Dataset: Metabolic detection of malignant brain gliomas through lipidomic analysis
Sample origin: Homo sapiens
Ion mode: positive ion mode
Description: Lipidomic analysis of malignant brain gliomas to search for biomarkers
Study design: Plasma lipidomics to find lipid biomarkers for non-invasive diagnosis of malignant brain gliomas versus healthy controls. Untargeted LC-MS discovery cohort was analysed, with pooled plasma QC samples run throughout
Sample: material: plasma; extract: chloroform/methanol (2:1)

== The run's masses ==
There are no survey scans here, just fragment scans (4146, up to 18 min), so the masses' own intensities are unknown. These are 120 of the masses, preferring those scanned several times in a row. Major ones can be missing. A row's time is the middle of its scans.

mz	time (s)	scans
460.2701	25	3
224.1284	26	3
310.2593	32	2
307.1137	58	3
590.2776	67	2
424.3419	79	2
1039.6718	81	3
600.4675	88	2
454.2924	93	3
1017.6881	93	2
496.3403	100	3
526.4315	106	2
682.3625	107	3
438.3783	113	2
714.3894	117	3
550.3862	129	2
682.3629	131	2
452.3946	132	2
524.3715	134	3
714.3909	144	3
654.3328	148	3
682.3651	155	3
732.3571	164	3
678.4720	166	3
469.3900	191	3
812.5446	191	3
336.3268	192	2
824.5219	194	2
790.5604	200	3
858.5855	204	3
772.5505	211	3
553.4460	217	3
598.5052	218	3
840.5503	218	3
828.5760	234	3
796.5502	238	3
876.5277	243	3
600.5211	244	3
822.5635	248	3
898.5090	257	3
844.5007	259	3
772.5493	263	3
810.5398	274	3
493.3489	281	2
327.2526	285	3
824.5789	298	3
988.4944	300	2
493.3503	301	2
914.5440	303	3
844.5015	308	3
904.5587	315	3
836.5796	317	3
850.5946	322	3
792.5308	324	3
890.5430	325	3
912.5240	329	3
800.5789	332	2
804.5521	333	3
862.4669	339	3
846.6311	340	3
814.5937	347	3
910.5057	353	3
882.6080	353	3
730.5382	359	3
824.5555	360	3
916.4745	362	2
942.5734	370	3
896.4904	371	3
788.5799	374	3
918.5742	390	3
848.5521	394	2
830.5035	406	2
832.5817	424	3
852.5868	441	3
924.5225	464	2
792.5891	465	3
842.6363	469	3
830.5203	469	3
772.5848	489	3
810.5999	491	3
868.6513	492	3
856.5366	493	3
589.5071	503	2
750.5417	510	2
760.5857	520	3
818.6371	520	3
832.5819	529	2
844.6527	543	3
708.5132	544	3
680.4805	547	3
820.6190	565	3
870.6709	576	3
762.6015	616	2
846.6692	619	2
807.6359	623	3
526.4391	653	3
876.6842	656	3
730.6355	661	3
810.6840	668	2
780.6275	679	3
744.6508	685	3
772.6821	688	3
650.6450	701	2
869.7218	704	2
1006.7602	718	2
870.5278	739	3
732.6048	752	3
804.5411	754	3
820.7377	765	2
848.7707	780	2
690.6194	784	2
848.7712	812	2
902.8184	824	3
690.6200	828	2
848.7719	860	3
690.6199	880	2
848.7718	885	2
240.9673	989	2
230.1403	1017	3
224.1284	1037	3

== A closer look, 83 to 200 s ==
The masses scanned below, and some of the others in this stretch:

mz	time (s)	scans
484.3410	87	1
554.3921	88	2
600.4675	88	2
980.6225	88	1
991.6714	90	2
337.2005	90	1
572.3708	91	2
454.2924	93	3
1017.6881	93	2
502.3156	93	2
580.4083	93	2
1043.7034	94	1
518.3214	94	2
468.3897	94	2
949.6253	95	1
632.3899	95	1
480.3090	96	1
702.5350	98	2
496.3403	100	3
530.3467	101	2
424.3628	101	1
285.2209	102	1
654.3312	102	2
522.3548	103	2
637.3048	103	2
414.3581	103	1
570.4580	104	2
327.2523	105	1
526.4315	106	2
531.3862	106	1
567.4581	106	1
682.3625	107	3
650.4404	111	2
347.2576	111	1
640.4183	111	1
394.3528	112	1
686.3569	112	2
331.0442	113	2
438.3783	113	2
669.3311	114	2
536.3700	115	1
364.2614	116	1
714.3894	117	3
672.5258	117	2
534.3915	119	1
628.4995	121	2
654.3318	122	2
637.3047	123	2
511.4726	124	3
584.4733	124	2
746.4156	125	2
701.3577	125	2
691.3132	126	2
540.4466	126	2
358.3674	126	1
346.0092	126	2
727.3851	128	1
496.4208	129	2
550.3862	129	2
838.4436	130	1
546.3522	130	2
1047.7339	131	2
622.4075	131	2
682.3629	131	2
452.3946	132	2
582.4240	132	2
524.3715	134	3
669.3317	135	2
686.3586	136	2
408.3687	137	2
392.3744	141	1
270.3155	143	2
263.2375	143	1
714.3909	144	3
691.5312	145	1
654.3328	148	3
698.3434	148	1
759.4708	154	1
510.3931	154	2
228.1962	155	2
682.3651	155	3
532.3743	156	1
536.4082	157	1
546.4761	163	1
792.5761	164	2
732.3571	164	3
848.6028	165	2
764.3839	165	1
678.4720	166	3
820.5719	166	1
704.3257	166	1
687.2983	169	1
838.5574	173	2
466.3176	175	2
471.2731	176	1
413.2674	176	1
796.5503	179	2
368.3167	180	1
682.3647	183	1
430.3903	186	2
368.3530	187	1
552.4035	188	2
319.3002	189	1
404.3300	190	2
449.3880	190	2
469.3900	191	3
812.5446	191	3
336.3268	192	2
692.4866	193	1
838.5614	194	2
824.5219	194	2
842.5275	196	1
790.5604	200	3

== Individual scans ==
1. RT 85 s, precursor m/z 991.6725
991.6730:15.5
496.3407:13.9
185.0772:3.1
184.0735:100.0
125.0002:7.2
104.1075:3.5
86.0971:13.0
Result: Best ion formula, uncertain: C48H101N2O14P2+.
Peak formulas, by exact mass:
- m/z 991.6730 C48H101N2O14P2+ precursor
- m/z 496.3407 C24H51NO7P+
- m/z 125.0002 C2H6O4P+
- m/z 86.0971 C5H12N+

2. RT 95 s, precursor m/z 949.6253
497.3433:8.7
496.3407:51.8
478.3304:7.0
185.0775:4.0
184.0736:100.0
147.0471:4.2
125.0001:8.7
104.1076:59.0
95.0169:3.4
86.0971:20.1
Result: Small ions: 104.1076 C5H14NO+, 86.0971 C5H12N+. No formula scored well. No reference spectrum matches.

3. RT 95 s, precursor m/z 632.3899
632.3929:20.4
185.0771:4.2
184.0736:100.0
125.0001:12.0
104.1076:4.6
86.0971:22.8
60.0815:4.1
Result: The ion is C32H59NO9P+. Likely class: Glycerophospholipids.
Peak formulas, by exact mass:
- m/z 632.3929 C32H59NO9P+ precursor
- m/z 125.0001 C2H6O4P+
- m/z 104.1076 C5H14NO+
- m/z 86.0971 C5H12N+
- m/z 60.0815 C3H10N+
Candidates for C32H59NO9P [M+H]+, with the chance of each:
- 21% CCCCCCCCCCCCCCCC(=O)OCC(COP(=O)(O)OCC[N+](C)(C)C)OC(=O)CCCc1ccco1
- 79% not listed

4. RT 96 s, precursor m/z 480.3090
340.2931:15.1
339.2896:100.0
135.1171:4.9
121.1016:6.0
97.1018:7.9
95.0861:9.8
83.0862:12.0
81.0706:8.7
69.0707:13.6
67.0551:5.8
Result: Fragments are those of a lysophosphatidylethanolamine. Mass fits LPE 18:1, C23H46NO7P, as [M+H]+.
Peak formulas, by exact mass:
- m/z 339.2896 C21H39O3+
- m/z 135.1171 C10H15+
- m/z 121.1016 C9H13+
- m/z 97.1018 C7H13+
- m/z 95.0861 C7H11+
- m/z 83.0862 C6H11+
- m/z 81.0706 C6H9+
- m/z 69.0707 C5H9+
- m/z 67.0551 C5H7+

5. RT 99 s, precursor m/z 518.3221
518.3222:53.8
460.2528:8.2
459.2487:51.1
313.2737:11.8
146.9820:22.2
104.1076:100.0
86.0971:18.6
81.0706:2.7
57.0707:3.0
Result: LPC 16:0, C24H50NO7P, [M+Na]+ (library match). Branching and the place of the chain on the backbone are not determined.
Peak formulas, by exact mass:
- m/z 518.3222 C24H50NNaO7P+ precursor
- m/z 459.2487 C21H41NaO7P+
- m/z 313.2737 C19H37O3+
- m/z 146.9820 C2H5NaO4P+
- m/z 104.1076 C5H14NO+
- m/z 86.0971 C5H12N+
- m/z 57.0707 C4H9+

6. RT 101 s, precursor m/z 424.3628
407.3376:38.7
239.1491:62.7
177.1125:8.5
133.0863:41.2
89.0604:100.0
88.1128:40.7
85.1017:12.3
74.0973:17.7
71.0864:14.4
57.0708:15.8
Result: The ion is C22H50NO6+.
Peak formulas, by exact mass:
- m/z 407.3376 C22H47O6+
- m/z 239.1491 C10H23O6+
- m/z 85.1017 C6H13+
- m/z 71.0864 C5H11+
- m/z 57.0708 C4H9+

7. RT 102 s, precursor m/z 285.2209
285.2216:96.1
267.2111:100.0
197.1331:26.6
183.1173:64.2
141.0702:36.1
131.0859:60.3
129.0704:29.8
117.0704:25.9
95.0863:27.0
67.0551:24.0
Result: The ion is C20H29O+.
Peak formulas, by exact mass:
- m/z 285.2216 C20H29O+ precursor
- m/z 267.2111 C20H27+
- m/z 197.1331 C15H17+
- m/z 183.1173 C14H15+
- m/z 141.0702 C11H9+
- m/z 131.0859 C10H11+
- m/z 129.0704 C10H9+
- m/z 117.0704 C9H9+
- m/z 95.0863 C7H11+
- m/z 67.0551 C5H7+

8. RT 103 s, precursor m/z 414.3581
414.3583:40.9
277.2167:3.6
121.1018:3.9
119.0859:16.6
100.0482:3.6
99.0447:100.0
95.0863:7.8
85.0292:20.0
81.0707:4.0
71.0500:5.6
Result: The ion is C24H48NO4+.
Peak formulas, by exact mass:
- m/z 414.3583 C24H48NO4+ precursor
- m/z 119.0859 C9H11+
- m/z 99.0447 C5H7O2+
- m/z 95.0863 C7H11+
- m/z 85.0292 C4H5O2+
- m/z 71.0500 C4H7O+

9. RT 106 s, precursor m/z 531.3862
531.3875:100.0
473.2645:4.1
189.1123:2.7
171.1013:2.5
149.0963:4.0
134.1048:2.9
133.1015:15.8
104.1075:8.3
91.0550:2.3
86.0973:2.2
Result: Small ions: 133.1015 C10H13+, 104.1075 C5H14NO+, 91.0550 C7H7+, 86.0973 C5H12N+. No formula scored well. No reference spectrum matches.

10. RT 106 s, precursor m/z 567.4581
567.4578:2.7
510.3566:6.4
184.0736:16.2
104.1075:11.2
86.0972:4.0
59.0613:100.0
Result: The ion is C29H63N2O8+. This ion alone may not settle the call.
Peak formulas, by exact mass:
- m/z 567.4578 C29H63N2O8+ precursor
- m/z 104.1075 C5H14NO+
- m/z 59.0613 C2H7N2+

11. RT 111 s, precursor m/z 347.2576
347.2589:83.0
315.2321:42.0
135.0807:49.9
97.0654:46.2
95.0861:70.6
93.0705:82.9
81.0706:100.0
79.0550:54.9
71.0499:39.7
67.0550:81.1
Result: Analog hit: FA 18:4 | [M+H]+ | delta +70.0419 | +C4H6O. That gives C22H34O3 ([M+H]+). Treat the relationship as a lead only.
Peak formulas, by exact mass:
- m/z 347.2589 C22H35O3+ precursor
- m/z 135.0807 C9H11O+
- m/z 97.0654 C6H9O+
- m/z 95.0861 C7H11+
- m/z 93.0705 C7H9+
- m/z 81.0706 C6H9+
- m/z 79.0550 C6H7+
- m/z 71.0499 C4H7O+
- m/z 67.0550 C5H7+

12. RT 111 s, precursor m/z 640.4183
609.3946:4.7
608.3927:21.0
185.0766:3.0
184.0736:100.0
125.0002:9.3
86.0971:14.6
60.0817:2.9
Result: Likely formula C31H62NO10P ([M+H]+, ion C31H63NO10P+). Likely class: Glycerophospholipids.
Peak formulas, by exact mass:
- m/z 608.3927 C30H59NO9P+
- m/z 125.0002 C2H6O4P+
- m/z 86.0971 C5H12N+
Candidates for C31H62NO10P [M+H]+, with the chance of each:
- 20% CCCCCCCCCCCCCCCC(=O)OCC(COP(=O)([O-])OCC[N+](C)(C)C)OC(=O)CCCC(OC)OC
- 4% COC(=O)CCCCCCCCCCCCCCCOCC(COP(=O)([O-])OCC[N+](C)(C)C)OCCCCC(=O)OC
- 76% not listed

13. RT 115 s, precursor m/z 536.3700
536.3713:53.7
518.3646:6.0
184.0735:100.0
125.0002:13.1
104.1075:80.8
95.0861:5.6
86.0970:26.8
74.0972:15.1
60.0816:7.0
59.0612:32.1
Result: Lipid: LPC 19:1 (C27H54NO7P, [M+H]+).
Peak formulas, by exact mass:
- m/z 536.3713 C27H55NO7P+ precursor
- m/z 518.3646 C27H53NO6P+
- m/z 125.0002 C2H6O4P+
- m/z 104.1075 C5H14NO+
- m/z 95.0861 C7H11+
- m/z 86.0970 C5H12N+
- m/z 74.0972 C4H12N+
- m/z 60.0816 C3H10N+

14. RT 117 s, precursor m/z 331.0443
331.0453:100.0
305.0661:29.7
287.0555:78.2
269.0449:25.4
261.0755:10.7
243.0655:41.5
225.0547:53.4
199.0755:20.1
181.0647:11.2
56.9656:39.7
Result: Neutral losses: CO2 to 287.0555. Ranked ion formulas (unconfirmed): C10H12N4O7P+ 0.14. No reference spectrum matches.

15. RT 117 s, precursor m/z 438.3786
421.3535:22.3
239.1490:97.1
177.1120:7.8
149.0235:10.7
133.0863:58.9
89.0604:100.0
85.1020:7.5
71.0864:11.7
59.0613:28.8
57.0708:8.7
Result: Likely formula C23H48O6 ([M+NH4]+, ion C23H52NO6+). Likely class: Organooxygen compounds.
Peak formulas, by exact mass:
- m/z 421.3535 C23H49O6+
- m/z 239.1490 C10H23O6+
- m/z 85.1020 C6H13+
- m/z 71.0864 C5H11+
- m/z 57.0708 C4H9+
Candidates for C23H48O6 [M+NH4]+, with the chance of each:
- 13% 2-[2-[2-[2-(2-tridecoxyethoxy)ethoxy]ethoxy]ethoxy]ethanol, CCCCCCCCCCCCCOCCOCCOCCOCCOCCO
- 8% CCCCCCCCCCCC(C)OCCOCCOCCOCCOCCO (in silico)
- 3% CCCCCCCC(CCCCC)OCCOCCOCCOCCOCCO
- 76% not listed

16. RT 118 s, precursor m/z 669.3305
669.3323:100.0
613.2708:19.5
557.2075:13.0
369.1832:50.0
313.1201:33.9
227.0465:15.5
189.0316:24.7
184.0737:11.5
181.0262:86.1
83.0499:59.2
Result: Likely formula C34H54O9P2 ([M+H]+, ion C34H55O9P2+).
Peak formulas, by exact mass:
- m/z 669.3323 C34H55O9P2+ precursor
- m/z 613.2708 C30H47O9P2+
- m/z 557.2075 C26H39O9P2+
- m/z 369.1832 C19H30O5P+
- m/z 313.1201 C15H22O5P+
- m/z 227.0465 C10H12O4P+
- m/z 189.0316 C7H10O4P+
- m/z 181.0262 C5H10O5P+
- m/z 83.0499 C5H7O+
Candidates for C34H54O9P2 [M+H]+, with the chance of each:
- 19% COP(=O)(OCC1(CO)COP(=O)(Oc2ccc(C(C)(C)C)cc2C(C)(C)C)OC1)Oc1ccc(C(C)(C)C)cc1C(C)(C)C (in silico)
- 81% not listed

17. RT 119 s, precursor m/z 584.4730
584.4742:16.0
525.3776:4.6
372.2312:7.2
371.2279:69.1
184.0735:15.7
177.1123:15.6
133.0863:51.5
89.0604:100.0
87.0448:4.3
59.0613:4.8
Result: [M+NH4]+ of C30H62O9; a weak lead is CCCCCCCCCCCCCCOCCOCCOCCOCCOCCOCCOCCOCCO or something close to it. Likely class: Organooxygen compounds.
Peak formulas, by exact mass:
- m/z 584.4742 C30H66NO9+ precursor
- m/z 371.2279 C16H35O9+
- m/z 177.1123 C8H17O4+
- m/z 133.0863 C6H13O3+
- m/z 89.0604 C4H9O2+
- m/z 87.0448 C4H7O2+

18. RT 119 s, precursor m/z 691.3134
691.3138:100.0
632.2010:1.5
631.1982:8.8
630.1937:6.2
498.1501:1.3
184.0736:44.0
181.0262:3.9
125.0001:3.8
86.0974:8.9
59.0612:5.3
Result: Small ions: 86.0974 C5H12N+, 59.0612 C2H7N2+. No formula scored well. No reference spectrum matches.

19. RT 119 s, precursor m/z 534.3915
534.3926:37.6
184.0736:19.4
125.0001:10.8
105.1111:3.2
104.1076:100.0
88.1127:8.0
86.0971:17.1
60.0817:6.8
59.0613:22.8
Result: A weak lead: LPC O-20:2, C28H56NO6P, [M+H]+.
Peak formulas, by exact mass:
- m/z 534.3926 C28H57NO6P+ precursor
- m/z 125.0001 C2H6O4P+
- m/z 104.1076 C5H14NO+
- m/z 88.1127 C5H14N+
- m/z 86.0971 C5H12N+
- m/z 60.0817 C3H10N+

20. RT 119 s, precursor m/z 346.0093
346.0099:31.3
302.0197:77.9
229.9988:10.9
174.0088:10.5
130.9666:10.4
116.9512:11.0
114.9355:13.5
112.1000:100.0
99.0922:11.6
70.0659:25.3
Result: Reads as iron adduct ion (FeC10H14N2O8+).

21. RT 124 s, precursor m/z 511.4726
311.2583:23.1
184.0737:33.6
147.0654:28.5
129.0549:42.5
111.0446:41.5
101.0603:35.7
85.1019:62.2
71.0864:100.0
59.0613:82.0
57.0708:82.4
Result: Small ions: 85.1019 C6H13+, 71.0864 C5H11+, 59.0613 C2H7N2+, 57.0708 C4H9+. No formula scored well. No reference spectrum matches.

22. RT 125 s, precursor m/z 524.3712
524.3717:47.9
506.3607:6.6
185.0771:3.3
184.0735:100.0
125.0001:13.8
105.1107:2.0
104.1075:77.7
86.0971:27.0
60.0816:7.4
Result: lysophosphatidylcholine; LPC 18:0; C26H54NO7P; [M+H]+. The spectrum gives chain length, not branching or attachment site.
Peak formulas, by exact mass:
- m/z 524.3717 C26H55NO7P+ precursor
- m/z 506.3607 C26H53NO6P+
- m/z 125.0001 C2H6O4P+
- m/z 104.1075 C5H14NO+
- m/z 86.0971 C5H12N+
- m/z 60.0816 C3H10N+

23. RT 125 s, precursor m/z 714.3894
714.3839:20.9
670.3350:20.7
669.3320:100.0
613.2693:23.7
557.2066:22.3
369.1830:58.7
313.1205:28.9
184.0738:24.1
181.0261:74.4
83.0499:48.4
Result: Neutral losses: C2H7N to 669.3320. No formula scored well. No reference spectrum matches.

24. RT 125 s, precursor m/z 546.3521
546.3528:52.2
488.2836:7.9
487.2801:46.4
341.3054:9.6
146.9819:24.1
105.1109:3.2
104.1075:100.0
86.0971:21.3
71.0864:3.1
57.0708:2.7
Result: Comes out with scan 22, and together they fit one molecule, C26H54NO7P, as [M+H]+ there and [M+Na]+ here. That would make the ion C26H54NNaO7P+.
Peak formulas, by exact mass:
- m/z 546.3528 C26H54NNaO7P+ precursor
- m/z 487.2801 C23H45NaO7P+
- m/z 341.3054 C21H41O3+
- m/z 146.9819 C2H5NaO4P+
- m/z 104.1075 C5H14NO+
- m/z 86.0971 C5H12N+

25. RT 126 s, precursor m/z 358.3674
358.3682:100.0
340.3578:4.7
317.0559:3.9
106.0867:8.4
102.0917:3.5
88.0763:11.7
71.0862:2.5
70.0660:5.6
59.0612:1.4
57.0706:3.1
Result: The ion is C22H48NO2+.
Peak formulas, by exact mass:
- m/z 358.3682 C22H48NO2+ precursor
- m/z 340.3578 C22H46NO+
- m/z 71.0862 C5H11+
- m/z 57.0706 C4H9+

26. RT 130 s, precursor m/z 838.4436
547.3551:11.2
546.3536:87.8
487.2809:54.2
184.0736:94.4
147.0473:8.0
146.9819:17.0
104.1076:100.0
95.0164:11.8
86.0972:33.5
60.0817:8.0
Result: Small ions: 104.1076 C5H14NO+, 86.0972 C5H12N+, 60.0817 C3H10N+. No formula scored well. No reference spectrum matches.

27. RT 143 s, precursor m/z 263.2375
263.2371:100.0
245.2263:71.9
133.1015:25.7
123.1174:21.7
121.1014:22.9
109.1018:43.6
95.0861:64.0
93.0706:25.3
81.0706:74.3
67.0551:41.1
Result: The ion is C18H31O+. Likely class: Fatty Acyls.
Peak formulas, by exact mass:
- m/z 263.2371 C18H31O+ precursor
- m/z 245.2263 C18H29+
- m/z 133.1015 C10H13+
- m/z 123.1174 C9H15+
- m/z 121.1014 C9H13+
- m/z 109.1018 C8H13+
- m/z 95.0861 C7H11+
- m/z 93.0706 C7H9+
- m/z 81.0706 C6H9+
- m/z 67.0551 C5H7+

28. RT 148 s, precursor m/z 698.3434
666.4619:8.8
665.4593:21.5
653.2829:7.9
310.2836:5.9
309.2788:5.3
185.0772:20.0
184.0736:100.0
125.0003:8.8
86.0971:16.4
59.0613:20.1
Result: Formula C38H44FN7O5 ([M+H]+), rings plus double bonds: 20. No structure assigned.
Peak formulas, by exact mass:
- m/z 86.0971 C5H12N+
- m/z 59.0613 C2H7N2+

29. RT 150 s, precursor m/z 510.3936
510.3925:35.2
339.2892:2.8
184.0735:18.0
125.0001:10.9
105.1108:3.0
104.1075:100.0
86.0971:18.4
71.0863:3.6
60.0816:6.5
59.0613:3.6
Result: [M+H]+ of LPC O-18:0, C26H56NO6P; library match, given at the level the spectrum supports.
Peak formulas, by exact mass:
- m/z 510.3925 C26H57NO6P+ precursor
- m/z 125.0001 C2H6O4P+
- m/z 104.1075 C5H14NO+
- m/z 86.0971 C5H12N+
- m/z 71.0863 C5H11+
- m/z 60.0816 C3H10N+

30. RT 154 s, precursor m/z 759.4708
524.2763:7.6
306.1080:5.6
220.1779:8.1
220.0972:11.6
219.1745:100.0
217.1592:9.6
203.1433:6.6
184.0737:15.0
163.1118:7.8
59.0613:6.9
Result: Small ions: 59.0613 C2H7N2+. No formula scored well. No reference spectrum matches.

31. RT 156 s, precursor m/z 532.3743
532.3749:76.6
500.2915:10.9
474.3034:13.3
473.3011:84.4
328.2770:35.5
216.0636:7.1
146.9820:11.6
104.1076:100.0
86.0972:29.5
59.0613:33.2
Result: Appears at about the same time as scan 29, and together they fit one molecule, C26H56NO6P, as [M+H]+ there and [M+Na]+ here. So this ion is probably C26H56NNaO6P+.
Peak formulas, by exact mass:
- m/z 532.3749 C26H56NNaO6P+ precursor
- m/z 473.3011 C23H47NaO6P+
- m/z 146.9820 C2H5NaO4P+
- m/z 104.1076 C5H14NO+
- m/z 86.0972 C5H12N+

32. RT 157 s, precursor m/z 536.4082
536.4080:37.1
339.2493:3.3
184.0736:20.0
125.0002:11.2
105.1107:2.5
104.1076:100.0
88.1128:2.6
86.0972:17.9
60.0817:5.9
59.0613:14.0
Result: Probably LPC O-20:1, C28H58NO6P, as [M+H]+.
Peak formulas, by exact mass:
- m/z 536.4080 C28H59NO6P+ precursor
- m/z 125.0002 C2H6O4P+
- m/z 104.1076 C5H14NO+
- m/z 86.0972 C5H12N+
- m/z 60.0817 C3H10N+

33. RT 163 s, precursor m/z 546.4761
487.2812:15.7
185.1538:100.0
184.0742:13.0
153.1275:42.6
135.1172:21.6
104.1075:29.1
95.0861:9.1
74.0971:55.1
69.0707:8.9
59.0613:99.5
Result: Small ions: 135.1172 C10H15+, 104.1075 C5H14NO+, 95.0861 C7H11+, 74.0971 C4H12N+, 69.0707 C5H9+, 59.0613 C2H7N2+. No formula scored well. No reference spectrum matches.

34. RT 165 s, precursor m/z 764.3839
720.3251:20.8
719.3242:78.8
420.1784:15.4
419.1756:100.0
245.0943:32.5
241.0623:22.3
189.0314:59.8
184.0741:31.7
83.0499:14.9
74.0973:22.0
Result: Small ions: 74.0973 C4H12N+. No formula scored well. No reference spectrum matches.

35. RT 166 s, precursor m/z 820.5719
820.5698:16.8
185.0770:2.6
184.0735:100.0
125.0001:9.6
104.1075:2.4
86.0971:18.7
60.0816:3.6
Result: Best ion formula, uncertain: C43H83NO11P+. Likely class: Glycerophospholipids.
Peak formulas, by exact mass:
- m/z 820.5698 C43H83NO11P+ precursor
- m/z 125.0001 C2H6O4P+
- m/z 86.0971 C5H12N+

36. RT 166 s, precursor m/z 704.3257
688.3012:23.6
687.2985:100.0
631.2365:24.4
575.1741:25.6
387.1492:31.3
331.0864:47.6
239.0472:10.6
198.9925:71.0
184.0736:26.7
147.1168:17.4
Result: Level 4: C38H44F2N5O6+.
Peak formulas, by exact mass:
- m/z 687.2985 C38H41F2N4O6+
- m/z 631.2365 C34H33F2N4O6+
- m/z 575.1741 C30H25F2N4O6+
- m/z 147.1168 C11H15+

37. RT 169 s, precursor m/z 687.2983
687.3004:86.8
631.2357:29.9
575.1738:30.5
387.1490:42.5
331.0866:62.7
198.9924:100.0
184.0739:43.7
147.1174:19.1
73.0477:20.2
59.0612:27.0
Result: Neutral losses: C4H8 to 631.2357. Small ions: 147.1174 C11H15+, 59.0612 C2H7N2+. No formula scored well. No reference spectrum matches.

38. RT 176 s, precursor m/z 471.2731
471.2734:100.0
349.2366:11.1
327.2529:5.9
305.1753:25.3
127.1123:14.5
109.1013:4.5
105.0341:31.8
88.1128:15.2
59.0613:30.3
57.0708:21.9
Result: Likely formula C26H40O6 ([M+Na]+, ion C26H40NaO6+).
Peak formulas, by exact mass:
- m/z 471.2734 C26H40NaO6+ precursor
- m/z 127.1123 C8H15O+
- m/z 109.1013 C8H13+
- m/z 105.0341 C7H5O+
- m/z 57.0708 C4H9+
Candidates for C26H40O6 [M+Na]+, with the chance of each:
- 44% 2,3-di(octanoyloxy)propyl benzoate, CCCCCCCC(=O)OCC(COC(=O)c1ccccc1)OC(=O)CCCCCCC
- 5% CCCCCCCC(=O)OCC(COC(=O)CCCCCCC)OC(=O)c1ccccc1 (in silico)
- 3% 2,3-bis(2-ethylhexanoyloxy)propyl benzoate, CCCCC(CC)C(=O)OCC(COC(=O)c1ccccc1)OC(=O)C(CC)CCCC
- 48% not listed

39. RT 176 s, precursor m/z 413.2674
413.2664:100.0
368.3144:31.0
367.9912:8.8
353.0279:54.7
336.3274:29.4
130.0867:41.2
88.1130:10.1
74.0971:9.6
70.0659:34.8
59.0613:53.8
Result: Small ions: 88.1130 C5H14N+, 74.0971 C4H12N+, 70.0659 C4H8N+, 59.0613 C2H7N2+. No formula scored well. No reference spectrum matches.

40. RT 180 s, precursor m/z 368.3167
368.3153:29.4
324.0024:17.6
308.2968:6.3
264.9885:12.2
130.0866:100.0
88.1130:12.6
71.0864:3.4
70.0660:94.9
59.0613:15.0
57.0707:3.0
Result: Best ion formula, uncertain: C22H42NO3+. Possibly formed in the source.
Peak formulas, by exact mass:
- m/z 368.3153 C22H42NO3+ precursor
- m/z 308.2968 C20H38NO+
- m/z 130.0866 C6H12NO2+
- m/z 88.1130 C5H14N+
- m/z 70.0660 C4H8N+

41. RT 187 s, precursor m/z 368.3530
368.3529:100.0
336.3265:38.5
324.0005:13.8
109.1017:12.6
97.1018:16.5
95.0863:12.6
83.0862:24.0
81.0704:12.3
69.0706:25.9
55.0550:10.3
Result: Likely formula C23H45NO2 ([M+H]+, ion C23H46NO2+).
Peak formulas, by exact mass:
- m/z 368.3529 C23H46NO2+ precursor
- m/z 336.3265 C22H42NO+
- m/z 109.1017 C8H13+
- m/z 97.1018 C7H13+
- m/z 95.0863 C7H11+
- m/z 83.0862 C6H11+
- m/z 81.0704 C6H9+
- m/z 69.0706 C5H9+
- m/z 55.0550 C4H7+

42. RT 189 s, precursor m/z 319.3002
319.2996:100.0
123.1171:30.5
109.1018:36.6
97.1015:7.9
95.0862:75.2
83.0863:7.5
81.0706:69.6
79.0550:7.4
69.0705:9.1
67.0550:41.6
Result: The ion is C22H39O+. Likely class: Fatty Acyls.
Peak formulas, by exact mass:
- m/z 319.2996 C22H39O+ precursor
- m/z 123.1171 C9H15+
- m/z 109.1018 C8H13+
- m/z 97.1015 C7H13+
- m/z 95.0862 C7H11+
- m/z 83.0863 C6H11+
- m/z 81.0706 C6H9+
- m/z 79.0550 C6H7+
- m/z 69.0705 C5H9+
- m/z 67.0550 C5H7+

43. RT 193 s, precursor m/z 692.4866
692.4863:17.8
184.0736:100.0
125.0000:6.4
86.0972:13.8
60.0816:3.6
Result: The ion is C36H71NO9P+. Likely class: Glycerophospholipids.
Peak formulas, by exact mass:
- m/z 692.4863 C36H71NO9P+ precursor
- m/z 125.0000 C2H6O4P+
- m/z 86.0972 C5H12N+

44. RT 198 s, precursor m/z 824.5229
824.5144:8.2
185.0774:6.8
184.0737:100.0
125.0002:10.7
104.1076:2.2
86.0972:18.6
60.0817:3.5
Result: [M+H]+ of PC 40:11, C48H74NO8P (rule-based lipid annotation).
Peak formulas, by exact mass:
- m/z 125.0002 C2H6O4P+
- m/z 86.0972 C5H12N+

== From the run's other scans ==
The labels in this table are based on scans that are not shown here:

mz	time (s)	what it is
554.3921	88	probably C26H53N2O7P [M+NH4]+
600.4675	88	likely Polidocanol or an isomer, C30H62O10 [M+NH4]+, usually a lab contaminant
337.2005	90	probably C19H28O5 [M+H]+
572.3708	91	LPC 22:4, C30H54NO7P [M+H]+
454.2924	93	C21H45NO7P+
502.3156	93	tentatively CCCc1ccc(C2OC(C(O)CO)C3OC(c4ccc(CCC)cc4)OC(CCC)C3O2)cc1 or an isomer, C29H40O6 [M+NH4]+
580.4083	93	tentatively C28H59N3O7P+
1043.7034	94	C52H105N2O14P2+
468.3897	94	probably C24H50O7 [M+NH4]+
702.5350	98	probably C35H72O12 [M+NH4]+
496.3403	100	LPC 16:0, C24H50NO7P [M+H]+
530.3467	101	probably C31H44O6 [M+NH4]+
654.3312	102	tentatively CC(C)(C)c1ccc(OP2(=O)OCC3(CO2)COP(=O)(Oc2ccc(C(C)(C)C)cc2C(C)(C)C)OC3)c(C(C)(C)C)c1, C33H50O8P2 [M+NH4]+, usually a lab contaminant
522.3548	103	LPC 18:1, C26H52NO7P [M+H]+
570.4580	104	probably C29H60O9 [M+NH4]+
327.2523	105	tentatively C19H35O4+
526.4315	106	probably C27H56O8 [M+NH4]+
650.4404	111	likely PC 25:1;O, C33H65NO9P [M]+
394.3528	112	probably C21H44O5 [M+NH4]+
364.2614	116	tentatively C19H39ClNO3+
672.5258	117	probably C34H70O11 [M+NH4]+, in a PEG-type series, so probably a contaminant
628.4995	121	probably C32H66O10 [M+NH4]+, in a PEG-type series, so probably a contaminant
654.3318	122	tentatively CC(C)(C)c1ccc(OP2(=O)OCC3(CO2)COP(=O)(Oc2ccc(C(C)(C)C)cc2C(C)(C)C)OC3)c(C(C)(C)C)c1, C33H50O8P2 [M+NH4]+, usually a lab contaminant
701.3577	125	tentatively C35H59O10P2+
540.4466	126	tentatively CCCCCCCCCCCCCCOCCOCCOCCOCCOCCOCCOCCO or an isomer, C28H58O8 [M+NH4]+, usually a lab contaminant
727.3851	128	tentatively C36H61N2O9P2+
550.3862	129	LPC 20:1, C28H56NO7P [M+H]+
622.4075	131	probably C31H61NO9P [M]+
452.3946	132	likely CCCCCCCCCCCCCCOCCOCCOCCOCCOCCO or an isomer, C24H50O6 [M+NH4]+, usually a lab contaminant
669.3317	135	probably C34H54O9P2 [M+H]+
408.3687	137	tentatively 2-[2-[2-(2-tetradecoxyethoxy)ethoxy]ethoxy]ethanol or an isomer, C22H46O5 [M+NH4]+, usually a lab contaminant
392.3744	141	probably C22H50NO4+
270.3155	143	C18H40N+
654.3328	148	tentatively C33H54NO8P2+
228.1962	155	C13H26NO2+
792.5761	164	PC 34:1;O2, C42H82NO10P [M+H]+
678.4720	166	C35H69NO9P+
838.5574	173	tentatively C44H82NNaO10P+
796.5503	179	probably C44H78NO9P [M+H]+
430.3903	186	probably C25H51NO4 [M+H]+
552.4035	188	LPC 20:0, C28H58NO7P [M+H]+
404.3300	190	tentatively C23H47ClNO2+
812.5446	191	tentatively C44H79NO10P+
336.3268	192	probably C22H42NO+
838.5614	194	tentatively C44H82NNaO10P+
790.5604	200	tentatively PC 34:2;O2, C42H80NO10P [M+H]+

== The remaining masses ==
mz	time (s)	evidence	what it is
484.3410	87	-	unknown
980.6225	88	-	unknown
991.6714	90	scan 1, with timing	probably [2M+H]+ of the molecule that gives 518.3214 (putatively LPC 16:0)
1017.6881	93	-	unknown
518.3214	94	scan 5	putatively LPC 16:0, C24H50NO7P [M+Na]+
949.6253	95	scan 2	unknown
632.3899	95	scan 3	C32H59NO9P+
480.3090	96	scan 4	LPE 18:1, C23H46NO7P [M+H]+
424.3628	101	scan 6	C22H50NO6+
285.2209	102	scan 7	C20H29O+
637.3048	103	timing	probably [M+H]+ of the molecule that gives 654.3312 (C33H50O8P2), usually a lab contaminant
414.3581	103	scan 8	C24H48NO4+
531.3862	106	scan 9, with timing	probably [M+Na]+ of the molecule that gives 526.4315 (C27H56O8)
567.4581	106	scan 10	probably C29H63N2O8+
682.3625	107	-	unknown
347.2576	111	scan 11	probably C22H34O3 [M+H]+
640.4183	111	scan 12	probably C31H62NO10P [M+H]+
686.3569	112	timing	probably [M+NH4]+ of the molecule that gives 669.3311 (C34H54O9P2)
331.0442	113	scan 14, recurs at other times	unknown (perhaps background, or a peak's tail)
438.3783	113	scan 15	probably C23H48O6 [M+NH4]+
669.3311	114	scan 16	probably C34H54O9P2 [M+H]+
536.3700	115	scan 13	LPC 19:1, C27H54NO7P [M+H]+
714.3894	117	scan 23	unknown
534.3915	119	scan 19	tentatively LPC O-20:2, C28H56NO6P [M+H]+
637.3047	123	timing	probably [M+H]+ of the molecule that gives 654.3318 (C33H50O8P2), usually a lab contaminant
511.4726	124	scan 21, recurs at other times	unknown (perhaps background, or a peak's tail)
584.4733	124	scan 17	tentatively CCCCCCCCCCCCCCOCCOCCOCCOCCOCCOCCOCCOCCO or an isomer, C30H62O9 [M+NH4]+, usually a lab contaminant
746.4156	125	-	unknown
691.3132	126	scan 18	unknown
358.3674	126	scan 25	C22H48NO2+
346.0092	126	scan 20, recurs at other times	probably an iron adduct ion (perhaps background, or a peak's tail)
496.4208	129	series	likely a PEG-type polymer or detergent, one of a series 44.026 Da apart in neutral mass
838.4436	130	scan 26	unknown
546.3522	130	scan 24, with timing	probably [M+Na]+ of the molecule that gives 524.3715 (LPC 18:0)
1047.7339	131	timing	probably [2M+H]+ of the molecule that gives 524.3715 (LPC 18:0)
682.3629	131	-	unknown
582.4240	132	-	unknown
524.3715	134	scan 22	LPC 18:0, C26H54NO7P [M+H]+
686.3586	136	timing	probably [M+NH4]+ of the molecule that gives 669.3317 (C34H54O9P2)
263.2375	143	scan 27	C18H31O+
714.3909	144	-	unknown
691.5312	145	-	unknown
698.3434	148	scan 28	probably C38H44FN7O5 [M+H]+
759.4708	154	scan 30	unknown
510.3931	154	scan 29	putatively LPC O-18:0, C26H56NO6P [M+H]+
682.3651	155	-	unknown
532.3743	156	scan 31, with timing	probably [M+Na]+ of the molecule that gives 510.3931 (putatively LPC O-18:0)
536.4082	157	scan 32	likely LPC O-20:1, C28H58NO6P [M+H]+
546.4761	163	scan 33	unknown
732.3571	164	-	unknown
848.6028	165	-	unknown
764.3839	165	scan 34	unknown
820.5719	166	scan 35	tentatively C43H83NO11P+
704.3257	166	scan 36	C38H44F2N5O6+
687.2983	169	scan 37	unknown
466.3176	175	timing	probably [M+NH4]+ of the molecule that gives 471.2731 (C26H40O6)
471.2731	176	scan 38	probably C26H40O6 [M+Na]+
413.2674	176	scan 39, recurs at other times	unknown (perhaps background, or a peak's tail)
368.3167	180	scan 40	tentatively C22H42NO3+
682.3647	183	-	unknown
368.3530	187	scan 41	probably C23H45NO2 [M+H]+
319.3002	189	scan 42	C22H39O+
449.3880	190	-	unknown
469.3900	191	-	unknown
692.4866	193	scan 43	C36H71NO9P+
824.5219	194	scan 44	PC 40:11, C48H74NO8P [M+H]+
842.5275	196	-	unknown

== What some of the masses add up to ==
- At 94 s, 2 masses probably come from one molecule, putatively LPC 16:0 (C24H50NO7P): 518.3214 [M+Na]+ and 991.6714 [2M+H]+.
- At 102 s, 2 masses probably come from one molecule, tentatively CC(C)(C)c1ccc(OP2(=O)OCC3(CO2)COP(=O)(Oc2ccc(C(C)(C)C)cc2C(C)(C)C)OC3)c(C(C)(C)C)c1 (C33H50O8P2), usually a lab contaminant: 654.3312 [M+NH4]+ and 637.3048 [M+H]+.
- At 106 s, 2 masses probably come from one molecule, C27H56O8: 526.4315 [M+NH4]+ and 531.3862 [M+Na]+.
- At 114 s, 2 masses probably come from one molecule, C34H54O9P2: 669.3311 [M+H]+ and 686.3569 [M+NH4]+.
- At 122 s, 2 masses probably come from one molecule, tentatively CC(C)(C)c1ccc(OP2(=O)OCC3(CO2)COP(=O)(Oc2ccc(C(C)(C)C)cc2C(C)(C)C)OC3)c(C(C)(C)C)c1 (C33H50O8P2), usually a lab contaminant: 654.3318 [M+NH4]+ and 637.3047 [M+H]+.
- At 134 s, 3 masses probably come from one molecule, LPC 18:0 (C26H54NO7P): 524.3715 [M+H]+, 546.3522 [M+Na]+ and 1047.7339 [2M+H]+.
- At 135 s, 2 masses probably come from one molecule, C34H54O9P2: 669.3317 [M+H]+ and 686.3586 [M+NH4]+.
- At 154 s, 2 masses probably come from one molecule, putatively LPC O-18:0 (C26H56NO6P): 510.3931 [M+H]+ and 532.3743 [M+Na]+.
- At 176 s, 2 masses probably come from one molecule, C26H40O6: 471.2731 [M+Na]+ and 466.3176 [M+NH4]+.